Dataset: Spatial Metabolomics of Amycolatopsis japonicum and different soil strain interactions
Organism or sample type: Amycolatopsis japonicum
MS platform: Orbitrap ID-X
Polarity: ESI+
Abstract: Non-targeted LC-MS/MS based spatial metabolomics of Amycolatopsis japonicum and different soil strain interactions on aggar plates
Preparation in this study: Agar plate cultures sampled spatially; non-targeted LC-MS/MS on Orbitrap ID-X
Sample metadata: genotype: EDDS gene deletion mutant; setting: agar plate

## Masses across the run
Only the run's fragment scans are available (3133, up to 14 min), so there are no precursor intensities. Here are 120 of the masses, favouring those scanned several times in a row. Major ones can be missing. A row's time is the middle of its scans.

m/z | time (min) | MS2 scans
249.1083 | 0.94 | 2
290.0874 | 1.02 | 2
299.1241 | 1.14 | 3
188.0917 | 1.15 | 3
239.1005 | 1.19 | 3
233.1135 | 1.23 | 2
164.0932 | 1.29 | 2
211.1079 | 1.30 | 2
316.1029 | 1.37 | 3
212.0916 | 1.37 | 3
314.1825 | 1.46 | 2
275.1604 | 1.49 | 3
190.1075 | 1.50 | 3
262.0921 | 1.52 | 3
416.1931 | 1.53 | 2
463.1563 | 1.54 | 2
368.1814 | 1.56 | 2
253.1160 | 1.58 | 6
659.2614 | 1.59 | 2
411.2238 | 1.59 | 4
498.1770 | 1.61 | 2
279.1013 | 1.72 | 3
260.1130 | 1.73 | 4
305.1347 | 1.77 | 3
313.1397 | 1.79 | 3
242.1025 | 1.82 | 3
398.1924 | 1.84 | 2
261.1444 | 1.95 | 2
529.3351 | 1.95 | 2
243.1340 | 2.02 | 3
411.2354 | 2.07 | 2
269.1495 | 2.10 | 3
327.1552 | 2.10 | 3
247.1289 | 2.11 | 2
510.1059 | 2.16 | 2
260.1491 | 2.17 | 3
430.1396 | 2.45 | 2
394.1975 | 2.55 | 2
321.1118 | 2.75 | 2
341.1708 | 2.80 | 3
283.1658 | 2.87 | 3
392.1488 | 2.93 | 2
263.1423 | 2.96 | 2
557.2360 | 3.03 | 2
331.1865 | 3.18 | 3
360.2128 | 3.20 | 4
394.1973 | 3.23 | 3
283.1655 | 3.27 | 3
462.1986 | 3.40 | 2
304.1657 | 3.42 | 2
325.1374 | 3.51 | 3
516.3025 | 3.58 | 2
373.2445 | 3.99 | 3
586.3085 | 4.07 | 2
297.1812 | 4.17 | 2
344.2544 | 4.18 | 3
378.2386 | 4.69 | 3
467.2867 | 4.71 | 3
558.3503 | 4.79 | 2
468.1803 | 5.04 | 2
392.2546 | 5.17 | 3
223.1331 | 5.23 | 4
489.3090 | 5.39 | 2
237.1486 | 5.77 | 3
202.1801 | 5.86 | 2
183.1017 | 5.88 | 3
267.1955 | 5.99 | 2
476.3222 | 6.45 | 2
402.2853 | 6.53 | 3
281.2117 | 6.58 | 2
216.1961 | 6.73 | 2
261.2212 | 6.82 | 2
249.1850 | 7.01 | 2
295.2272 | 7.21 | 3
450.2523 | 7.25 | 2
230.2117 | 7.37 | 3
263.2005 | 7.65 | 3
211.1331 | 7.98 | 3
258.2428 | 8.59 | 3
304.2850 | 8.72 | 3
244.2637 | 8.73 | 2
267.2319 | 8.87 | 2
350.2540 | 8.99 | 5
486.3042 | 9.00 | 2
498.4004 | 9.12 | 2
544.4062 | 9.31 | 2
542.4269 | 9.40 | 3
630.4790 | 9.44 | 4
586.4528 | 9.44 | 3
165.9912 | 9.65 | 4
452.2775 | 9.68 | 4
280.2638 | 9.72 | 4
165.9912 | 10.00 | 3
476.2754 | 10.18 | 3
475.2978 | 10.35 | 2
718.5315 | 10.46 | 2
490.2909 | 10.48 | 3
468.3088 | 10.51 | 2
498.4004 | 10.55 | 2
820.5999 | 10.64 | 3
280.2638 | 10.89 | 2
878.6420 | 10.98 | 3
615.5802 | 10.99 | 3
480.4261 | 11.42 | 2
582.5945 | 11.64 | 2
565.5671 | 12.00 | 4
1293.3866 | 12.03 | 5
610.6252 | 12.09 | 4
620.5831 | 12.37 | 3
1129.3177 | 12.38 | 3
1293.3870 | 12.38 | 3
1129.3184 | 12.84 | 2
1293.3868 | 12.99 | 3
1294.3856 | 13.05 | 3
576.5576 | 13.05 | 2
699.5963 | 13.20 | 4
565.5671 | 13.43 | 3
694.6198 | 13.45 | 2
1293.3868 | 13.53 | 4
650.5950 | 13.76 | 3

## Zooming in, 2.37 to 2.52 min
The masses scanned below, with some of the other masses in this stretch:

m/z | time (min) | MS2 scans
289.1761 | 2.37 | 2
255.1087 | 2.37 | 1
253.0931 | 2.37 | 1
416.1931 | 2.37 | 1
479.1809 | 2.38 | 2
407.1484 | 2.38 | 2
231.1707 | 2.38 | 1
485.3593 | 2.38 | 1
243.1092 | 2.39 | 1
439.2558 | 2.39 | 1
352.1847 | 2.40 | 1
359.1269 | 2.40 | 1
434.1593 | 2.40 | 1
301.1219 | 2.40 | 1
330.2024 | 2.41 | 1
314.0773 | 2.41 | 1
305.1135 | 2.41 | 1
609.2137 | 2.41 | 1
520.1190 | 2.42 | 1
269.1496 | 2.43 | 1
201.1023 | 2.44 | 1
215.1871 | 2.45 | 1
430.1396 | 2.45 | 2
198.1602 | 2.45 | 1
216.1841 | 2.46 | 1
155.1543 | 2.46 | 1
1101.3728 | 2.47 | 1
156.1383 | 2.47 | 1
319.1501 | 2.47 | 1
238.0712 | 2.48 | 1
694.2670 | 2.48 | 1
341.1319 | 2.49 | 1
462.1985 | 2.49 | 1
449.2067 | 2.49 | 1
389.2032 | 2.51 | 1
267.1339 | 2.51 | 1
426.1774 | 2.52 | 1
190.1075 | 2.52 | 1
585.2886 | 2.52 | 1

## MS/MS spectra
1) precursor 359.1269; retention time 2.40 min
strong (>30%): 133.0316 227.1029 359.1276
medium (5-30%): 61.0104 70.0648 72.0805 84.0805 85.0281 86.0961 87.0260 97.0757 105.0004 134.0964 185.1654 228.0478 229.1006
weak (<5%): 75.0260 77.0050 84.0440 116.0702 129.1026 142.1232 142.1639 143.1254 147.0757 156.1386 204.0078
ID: Formula candidates: C15H23N2O6S+, score 0.55. Top candidate: [M+H]+ of C15H22N2O6S. Under C15H23N2O6S+: fragment formulas: 229.1006 C10H17N2O2S+, 228.0478 C13H10NOS+, 227.1029 C10H15N2O4+, 134.0964 C9H12N+, 133.0316 C5H9O2S+, 129.1026 C6H13N2O+, 105.0004 C3H5O2S+, 97.0757 C5H9N2+, 87.0260 C4H7S+, 86.0961 C5H12N+, 85.0281 C4H5O2+, 84.0805 C5H10N+, 84.0440 C4H6NO+, 72.0805 C4H10N+, 70.0648 C4H8N+, 61.0104 C2H5S+. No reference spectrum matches.

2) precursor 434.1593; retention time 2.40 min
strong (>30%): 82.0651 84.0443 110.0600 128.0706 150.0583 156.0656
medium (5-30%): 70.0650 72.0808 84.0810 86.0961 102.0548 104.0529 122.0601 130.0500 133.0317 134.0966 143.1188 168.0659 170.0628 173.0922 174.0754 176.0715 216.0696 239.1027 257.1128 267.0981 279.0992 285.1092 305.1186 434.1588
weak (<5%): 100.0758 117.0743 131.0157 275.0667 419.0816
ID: Fragments with one fitting formula: 173.0922 C7H13N2O3+, 168.0659 C8H10NO3+, 156.0656 C7H10NO3+, 134.0966 C9H12N+, 130.0500 C5H8NO3+, 128.0706 C6H10NO2+, 122.0601 C7H8NO+, 110.0600 C6H8NO+, 102.0548 C4H8NO2+, 86.0961 C5H12N+, 84.0810 C5H10N+, 84.0443 C4H6NO+, 82.0651 C5H8N+, 72.0808 C4H10N+, 70.0650 C4H8N+. Commonly read as 84.0443 (glutamate or glutamine fragment), though other structures fit. Formula candidates: C17H28N3O8S+, score 0.39. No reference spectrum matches.

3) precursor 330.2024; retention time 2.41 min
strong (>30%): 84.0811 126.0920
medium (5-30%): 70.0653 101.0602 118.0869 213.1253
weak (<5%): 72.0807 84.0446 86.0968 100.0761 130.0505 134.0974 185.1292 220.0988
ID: Ion C15H28N3O5+, likely [M+H]+ of C15H27N3O5; structure open.
Assigned peaks: 70.0653 = C4H8N+ | 84.0811 = C5H10N+ | 101.0602 = C5H9O2+ | 118.0869 = C5H12NO2+ | 126.0920 = C7H12NO+
Structure candidates for C15H27N3O5 [M+H]+, most likely first: 14% CC(=O)NCCCCC(NC(C)=O)C(=O)NC(C(=O)O)C(C)C (in silico) | 86% other

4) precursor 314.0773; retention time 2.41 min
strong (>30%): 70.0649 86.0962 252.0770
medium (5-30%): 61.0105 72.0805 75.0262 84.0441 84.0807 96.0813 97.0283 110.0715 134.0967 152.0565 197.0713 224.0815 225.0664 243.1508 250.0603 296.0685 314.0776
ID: Ion C15H12N3O5+, likely [M+H]+ of C15H11N3O5; structure open.

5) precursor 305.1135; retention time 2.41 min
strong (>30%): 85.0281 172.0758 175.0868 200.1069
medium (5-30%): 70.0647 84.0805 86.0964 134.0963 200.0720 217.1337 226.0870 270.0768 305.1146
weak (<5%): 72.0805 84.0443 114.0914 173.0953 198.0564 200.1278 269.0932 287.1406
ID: Best ion formula, uncertain: C15H17N2O5+.
Assigned peaks: 70.0647 = C4H8N+ | 72.0805 = C4H10N+ | 84.0805 = C5H10N+ | 85.0281 = C4H5O2+ | 86.0964 = C5H12N+ | 114.0914 = C6H12NO+ (C9H5NO4 lost) | 134.0963 = C9H12N+ (C6H5NO5 lost) | 172.0758 = C11H10NO+ (C4H7NO4 lost) | 175.0868 = C10H11N2O+ (C5H6O4 lost) | 200.1069 = C13H14NO+ (C2H3NO4 lost) | 217.1337 = C13H17N2O+ (C2O4 lost) | 226.0870 = C14H12NO2+ (CH5NO3 lost) | 270.0768 = C15H12NO4+ (H2O + NH3 lost) | 305.1146 = precursor

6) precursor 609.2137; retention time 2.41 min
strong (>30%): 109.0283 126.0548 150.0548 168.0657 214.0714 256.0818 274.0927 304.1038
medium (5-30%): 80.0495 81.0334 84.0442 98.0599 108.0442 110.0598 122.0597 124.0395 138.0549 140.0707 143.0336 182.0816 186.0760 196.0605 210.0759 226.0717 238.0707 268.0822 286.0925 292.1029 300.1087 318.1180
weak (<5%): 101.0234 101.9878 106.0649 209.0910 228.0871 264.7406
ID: Formula candidates: C24H37N2O16+, score 0.84. Under C24H37N2O16+: fragments: 318.1180 C13H20NO8+, 300.1087 C13H18NO7+, 292.1029 C11H18NO8+, 286.0925 C12H16NO7+, 274.0927 C11H16NO7+, 268.0822 C12H14NO6+, 256.0818 C11H14NO6+, 238.0707 C11H12NO5+, 228.0871 C10H14NO5+, 226.0717 C10H12NO5+, 214.0714 C9H12NO5+, 210.0759 C10H12NO4+, 209.0910 C10H13N2O3+, 196.0605 C9H10NO4+, 186.0760 C8H12NO4+, 182.0816 C9H12NO3+, 168.0657 C8H10NO3+, 150.0548 C8H8NO2+, 143.0336 C6H7O4+, 140.0707 C7H10NO2+, 138.0549 C7H8NO2+, 126.0548 C6H8NO2+, 124.0395 C6H6NO2+, 122.0597 C7H8NO+, 110.0598 C6H8NO+, 109.0283 C6H5O2+, 108.0442 C6H6NO+, 101.0234 C4H5O3+, 98.0599 C5H8NO+, 84.0442 C4H6NO+, 81.0334 C5H5O+, 80.0495 C5H6N+. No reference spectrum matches.

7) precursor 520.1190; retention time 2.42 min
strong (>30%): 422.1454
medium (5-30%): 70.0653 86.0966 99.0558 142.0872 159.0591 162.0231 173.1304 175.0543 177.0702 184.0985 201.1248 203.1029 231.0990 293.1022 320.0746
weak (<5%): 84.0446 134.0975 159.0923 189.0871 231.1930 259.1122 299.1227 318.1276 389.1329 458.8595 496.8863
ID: Fragments with one fitting formula: 99.0558 C4H7N2O+, 86.0966 C5H12N+, 70.0653 C4H8N+. No formula scored well. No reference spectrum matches.

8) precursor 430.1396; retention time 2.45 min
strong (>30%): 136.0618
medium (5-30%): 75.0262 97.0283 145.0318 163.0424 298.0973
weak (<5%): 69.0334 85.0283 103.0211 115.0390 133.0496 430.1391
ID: Ion C16H24N5O7S+, likely [M+H]+ of C16H23N5O7S; structure open.
Assigned peaks: 75.0262 = C3H7S+ | 97.0283 = C5H5O2+ | 136.0618 = C5H6N5+ | 145.0318 = C6H9O2S+ | 163.0424 = C6H11O3S+ | 298.0973 = C11H16N5O3S+ (C5H8O4 lost) | 430.1391 = precursor
Structure candidates for C16H23N5O7S [M+H]+, most likely first: 20% CSCC1OC(n2cnc3c(NC4OC(CO)C(O)C4O)ncnc32)C(O)C1O (in silico) | 80% other

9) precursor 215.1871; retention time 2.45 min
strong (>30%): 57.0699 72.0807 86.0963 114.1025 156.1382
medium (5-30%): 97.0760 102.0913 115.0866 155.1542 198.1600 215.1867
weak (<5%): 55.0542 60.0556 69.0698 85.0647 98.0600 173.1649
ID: Ion C10H23N4O+, likely [M+H]+ of C10H22N4O; structure open.
Assigned peaks: 57.0699 = C4H9+ (C6H14N4O lost) | 72.0807 = C4H10N+ (C6H13N3O lost) | 86.0963 = C5H12N+ (C5H11N3O lost) | 97.0760 = C5H9N2+ (C5H14N2O lost) | 102.0913 = C5H12NO+ (C5H11N3 lost) | 114.1025 = C5H12N3+ (C5H11NO lost) | 115.0866 = C5H11N2O+ (C5H12N2 lost) | 155.1542 = C9H19N2+ (CH4N2O lost) | 156.1382 = C9H18NO+ (CH5N3 lost) | 198.1600 = C10H20N3O+ (NH3 lost) | 215.1867 = precursor
Structure candidates for C10H22N4O [M+H]+, most likely first: 10% CC(C)CC(=O)NCCCCNC(=N)N (in silico) | 3% N-[4-(diaminomethylideneamino)butyl]pentanamide, CCCCC(=O)NCCCCNC(=N)N (in silico) | 87% other

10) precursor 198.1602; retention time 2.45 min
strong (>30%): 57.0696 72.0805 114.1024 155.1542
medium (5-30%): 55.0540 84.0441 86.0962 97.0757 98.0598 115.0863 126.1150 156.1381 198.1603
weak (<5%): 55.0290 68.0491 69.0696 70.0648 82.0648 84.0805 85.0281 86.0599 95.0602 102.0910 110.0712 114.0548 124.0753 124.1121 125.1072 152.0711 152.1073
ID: Appears at about the same time as scan 9, and together they fit one molecule, C10H22N4O, as [M+H]+ there and [M+H-NH3]+ here. The ion is then C10H20N3O+.
Assigned peaks: 55.0540 = C4H7+ (C6H13N3O lost) | 57.0696 = C4H9+ (C6H11N3O lost) | 72.0805 = C4H10N+ (C6H10N2O lost) | 84.0441 = C4H6NO+ (C6H14N2 lost) | 86.0962 = C5H12N+ (C5H8N2O lost) | 97.0757 = C5H9N2+ (C5H11NO lost) | 98.0598 = C5H8NO+ (C5H12N2 lost) | 114.1024 = C5H12N3+ (C5H8O lost) | 115.0863 = C5H11N2O+ (C5H9N lost) | 125.1072 = C7H13N2+ (C3H7NO lost) | 155.1542 = C9H19N2+ (HNCO lost) | 156.1381 = C9H18NO+ (CH2N2 lost) | 198.1603 = precursor

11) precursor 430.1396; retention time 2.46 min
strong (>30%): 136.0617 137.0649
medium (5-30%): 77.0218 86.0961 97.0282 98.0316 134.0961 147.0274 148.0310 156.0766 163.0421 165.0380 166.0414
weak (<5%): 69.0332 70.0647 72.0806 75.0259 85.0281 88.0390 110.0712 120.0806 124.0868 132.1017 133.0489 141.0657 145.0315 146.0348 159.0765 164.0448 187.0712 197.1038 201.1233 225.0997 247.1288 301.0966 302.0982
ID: Ion C16H24N5O7S+, likely [M+H]+ of C16H23N5O7S; structure open. A better scan would help confirm this.
Assigned peaks: 86.0961 = C5H12N+ | 97.0282 = C5H5O2+ | 110.0712 = C5H8N3+ | 120.0806 = C8H10N+ | 124.0868 = C6H10N3+ | 134.0961 = C9H12N+ | 136.0617 = C5H6N5+ | 145.0315 = C6H9O2S+ | 146.0348 = C7H4N3O+ | 156.0766 = C6H10N3O2+ | 163.0421 = C6H11O3S+ | 187.0712 = C7H11N2O4+ | 201.1233 = C9H17N2O3+ | 247.1288 = C10H19N2O5+ (C6H5N3O2S lost)
Structure candidates for C16H23N5O7S [M+H]+, most likely first: 16% CSCC1OC(n2cnc3c(NC4OC(CO)C(O)C4O)ncnc32)C(O)C1O (in silico) | 84% other

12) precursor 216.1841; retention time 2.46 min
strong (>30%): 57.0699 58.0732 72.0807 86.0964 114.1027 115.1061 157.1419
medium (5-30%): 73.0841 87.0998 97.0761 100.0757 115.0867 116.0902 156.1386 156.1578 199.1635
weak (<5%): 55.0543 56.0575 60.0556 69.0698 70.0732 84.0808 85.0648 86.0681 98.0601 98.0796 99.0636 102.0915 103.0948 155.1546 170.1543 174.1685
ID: Fragments with one fitting formula: 156.1386 C9H18NO+. No formula scored well. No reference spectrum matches.

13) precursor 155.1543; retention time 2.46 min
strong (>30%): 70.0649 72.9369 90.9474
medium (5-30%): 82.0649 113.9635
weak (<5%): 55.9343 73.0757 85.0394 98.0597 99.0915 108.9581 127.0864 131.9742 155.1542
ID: Best ion formula, uncertain: C9H19N2+. Possibly formed in the source. Some main peaks are unassigned, so the spectrum may be mixed.

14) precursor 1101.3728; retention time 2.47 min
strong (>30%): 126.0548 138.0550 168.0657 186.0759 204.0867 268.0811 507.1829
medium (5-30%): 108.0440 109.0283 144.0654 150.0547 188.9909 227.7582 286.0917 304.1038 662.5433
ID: Fragments with one fitting formula: 168.0657 C8H10NO3+, 144.0654 C6H10NO3+, 138.0550 C7H8NO2+, 126.0548 C6H8NO2+, 109.0283 C6H5O2+, 108.0440 C6H6NO+. No formula scored well. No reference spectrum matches.

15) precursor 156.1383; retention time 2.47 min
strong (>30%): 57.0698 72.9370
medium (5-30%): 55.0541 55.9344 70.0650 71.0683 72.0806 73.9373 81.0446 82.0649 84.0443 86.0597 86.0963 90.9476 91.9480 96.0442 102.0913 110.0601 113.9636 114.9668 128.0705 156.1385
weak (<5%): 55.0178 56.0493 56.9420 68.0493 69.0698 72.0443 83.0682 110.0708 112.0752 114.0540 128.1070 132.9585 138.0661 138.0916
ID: Ion formula C9H18NO+; adduct and structure open. Possibly formed in the source.
Assigned peaks: 55.0178 = C3H3O+ (C6H15N lost) | 55.0541 = C4H7+ (C5H11NO lost) | 57.0698 = C4H9+ (C5H9NO lost) | 69.0698 = C5H9+ (C4H9NO lost) | 70.0650 = C4H8N+ (C5H10O lost) | 72.0806 = C4H10N+ (C5H8O lost) | 82.0649 = C5H8N+ (C4H10O lost) | 84.0443 = C4H6NO+ (C5H12 lost) | 86.0597 = C4H8NO+ (C5H10 lost) | 86.0963 = C5H12N+ (C4H6O lost) | 102.0913 = C5H12NO+ (C4H6 lost) | 156.1385 = precursor

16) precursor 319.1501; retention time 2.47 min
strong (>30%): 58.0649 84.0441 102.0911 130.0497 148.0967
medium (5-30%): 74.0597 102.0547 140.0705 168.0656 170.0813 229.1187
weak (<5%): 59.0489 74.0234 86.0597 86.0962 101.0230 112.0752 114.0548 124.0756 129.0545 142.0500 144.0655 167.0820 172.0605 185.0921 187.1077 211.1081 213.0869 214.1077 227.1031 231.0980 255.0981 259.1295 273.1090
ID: Ion C13H23N2O7+, likely [M+H]+ of C13H22N2O7; structure open.
Assigned peaks: 58.0649 = C3H8N+ | 74.0597 = C3H8NO+ | 84.0441 = C4H6NO+ | 102.0547 = C4H8NO2+ | 102.0911 = C5H12NO+ | 130.0497 = C5H8NO3+ (C8H15NO4 lost) | 140.0705 = C7H10NO2+ (C6H13NO5 lost) | 148.0967 = C6H14NO3+ (C7H9NO4 lost) | 168.0656 = C8H10NO3+ (C5H13NO4 lost) | 170.0813 = C8H12NO3+ (C5H11NO4 lost) | 229.1187 = C10H17N2O4+ (C3H6O3 lost)

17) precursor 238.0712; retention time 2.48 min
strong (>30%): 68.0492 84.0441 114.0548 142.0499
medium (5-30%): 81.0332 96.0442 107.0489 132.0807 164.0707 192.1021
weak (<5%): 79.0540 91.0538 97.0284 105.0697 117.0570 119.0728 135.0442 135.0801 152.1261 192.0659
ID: [M+H]+ of C11H11NO5; best candidate, uncertain: O=C(CN1C(=O)CCC1C(=O)O)c1ccco1.
Assigned peaks: 68.0492 = C4H6N+ (C7H6O5 lost) | 81.0332 = C5H5O+ (C6H7NO4 lost) | 84.0441 = C4H6NO+ (C7H6O4 lost) | 96.0442 = C5H6NO+ (C6H6O4 lost) | 107.0489 = C7H7O+ (C4H5NO4 lost) | 114.0548 = C5H8NO2+ (C6H4O3 lost) | 132.0807 = C9H10N+ (C2H2O5 lost) | 142.0499 = C6H8NO3+ (C5H4O2 lost) | 164.0707 = C9H10NO2+ (C2H2O3 lost)
Structure candidates for C11H11NO5 [M+H]+, most likely first: 53% O=C(CN1C(=O)CCC1C(=O)O)c1ccco1 | 47% other

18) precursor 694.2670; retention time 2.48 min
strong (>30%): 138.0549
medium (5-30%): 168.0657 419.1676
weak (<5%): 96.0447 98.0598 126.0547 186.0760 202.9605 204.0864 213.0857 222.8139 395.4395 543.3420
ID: Fragments with one fitting formula: 168.0657 C8H10NO3+, 138.0549 C7H8NO2+. Formula candidates: C28H44N3O17+, score 0.36; C40H40NO10+, score 0.11. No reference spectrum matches.

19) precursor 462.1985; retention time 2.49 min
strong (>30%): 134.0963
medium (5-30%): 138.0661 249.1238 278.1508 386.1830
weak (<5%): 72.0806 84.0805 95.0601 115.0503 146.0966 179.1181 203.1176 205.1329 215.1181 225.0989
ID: Fragments with one fitting formula: 138.0661 C6H8N3O+, 134.0963 C9H12N+. Formula candidates: C21H28N5O7+, score 0.43. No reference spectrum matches.

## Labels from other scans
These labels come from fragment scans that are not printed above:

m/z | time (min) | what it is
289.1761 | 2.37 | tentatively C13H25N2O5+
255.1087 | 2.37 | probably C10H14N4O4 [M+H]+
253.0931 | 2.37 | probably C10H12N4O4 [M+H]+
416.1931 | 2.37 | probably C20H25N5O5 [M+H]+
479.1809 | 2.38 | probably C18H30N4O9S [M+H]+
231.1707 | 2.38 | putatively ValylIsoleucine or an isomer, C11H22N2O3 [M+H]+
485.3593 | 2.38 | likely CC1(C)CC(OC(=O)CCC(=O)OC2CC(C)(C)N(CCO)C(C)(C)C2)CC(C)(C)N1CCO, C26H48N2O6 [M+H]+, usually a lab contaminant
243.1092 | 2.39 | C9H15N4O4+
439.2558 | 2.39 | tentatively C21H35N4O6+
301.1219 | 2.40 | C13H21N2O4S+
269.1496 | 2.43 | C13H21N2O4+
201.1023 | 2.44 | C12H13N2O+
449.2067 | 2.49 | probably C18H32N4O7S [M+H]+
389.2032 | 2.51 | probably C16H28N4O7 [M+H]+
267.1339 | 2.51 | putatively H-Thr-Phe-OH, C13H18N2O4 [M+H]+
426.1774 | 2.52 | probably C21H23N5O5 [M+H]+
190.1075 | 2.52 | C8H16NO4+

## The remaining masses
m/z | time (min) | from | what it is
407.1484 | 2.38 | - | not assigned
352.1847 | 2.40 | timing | probably [M+Na]+ of the molecule that gives 330.2024 (C15H27N3O5)
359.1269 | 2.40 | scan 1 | not assigned
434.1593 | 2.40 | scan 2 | not assigned
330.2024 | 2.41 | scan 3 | probably C15H27N3O5 [M+H]+
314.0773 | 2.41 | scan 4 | probably C15H11N3O5 [M+H]+
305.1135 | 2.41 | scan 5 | tentatively C15H17N2O5+
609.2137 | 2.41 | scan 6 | not assigned
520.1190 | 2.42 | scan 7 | not assigned
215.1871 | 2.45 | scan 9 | probably C10H22N4O [M+H]+
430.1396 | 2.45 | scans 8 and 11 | probably C16H23N5O7S [M+H]+
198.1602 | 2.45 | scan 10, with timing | probably [M+H-NH3]+ of the molecule that gives 215.1871 (C10H22N4O)
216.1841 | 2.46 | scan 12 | not assigned
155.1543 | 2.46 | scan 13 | tentatively C9H19N2+ (the spectrum may be mixed)
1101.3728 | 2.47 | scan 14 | not assigned
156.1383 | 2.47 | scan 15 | probably C9H18NO+
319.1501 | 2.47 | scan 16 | probably C13H22N2O7 [M+H]+
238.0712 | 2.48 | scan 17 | tentatively O=C(CN1C(=O)CCC1C(=O)O)c1ccco1, C11H11NO5 [M+H]+
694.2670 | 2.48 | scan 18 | not assigned
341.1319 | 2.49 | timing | probably [M+Na]+ of the molecule that gives 319.1501 (C13H22N2O7)
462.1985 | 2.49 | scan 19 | not assigned
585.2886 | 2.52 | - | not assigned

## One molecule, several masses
- At 2.41 min, 2 masses probably come from one molecule, C15H27N3O5: 330.2024 [M+H]+ and 352.1847 [M+Na]+.
- At 2.45 min, 2 masses probably come from one molecule, C10H22N4O: 215.1871 [M+H]+ and 198.1602 [M+H-NH3]+.
- At 2.47 min, 2 masses probably come from one molecule, C13H22N2O7: 319.1501 [M+H]+ and 341.1319 [M+Na]+.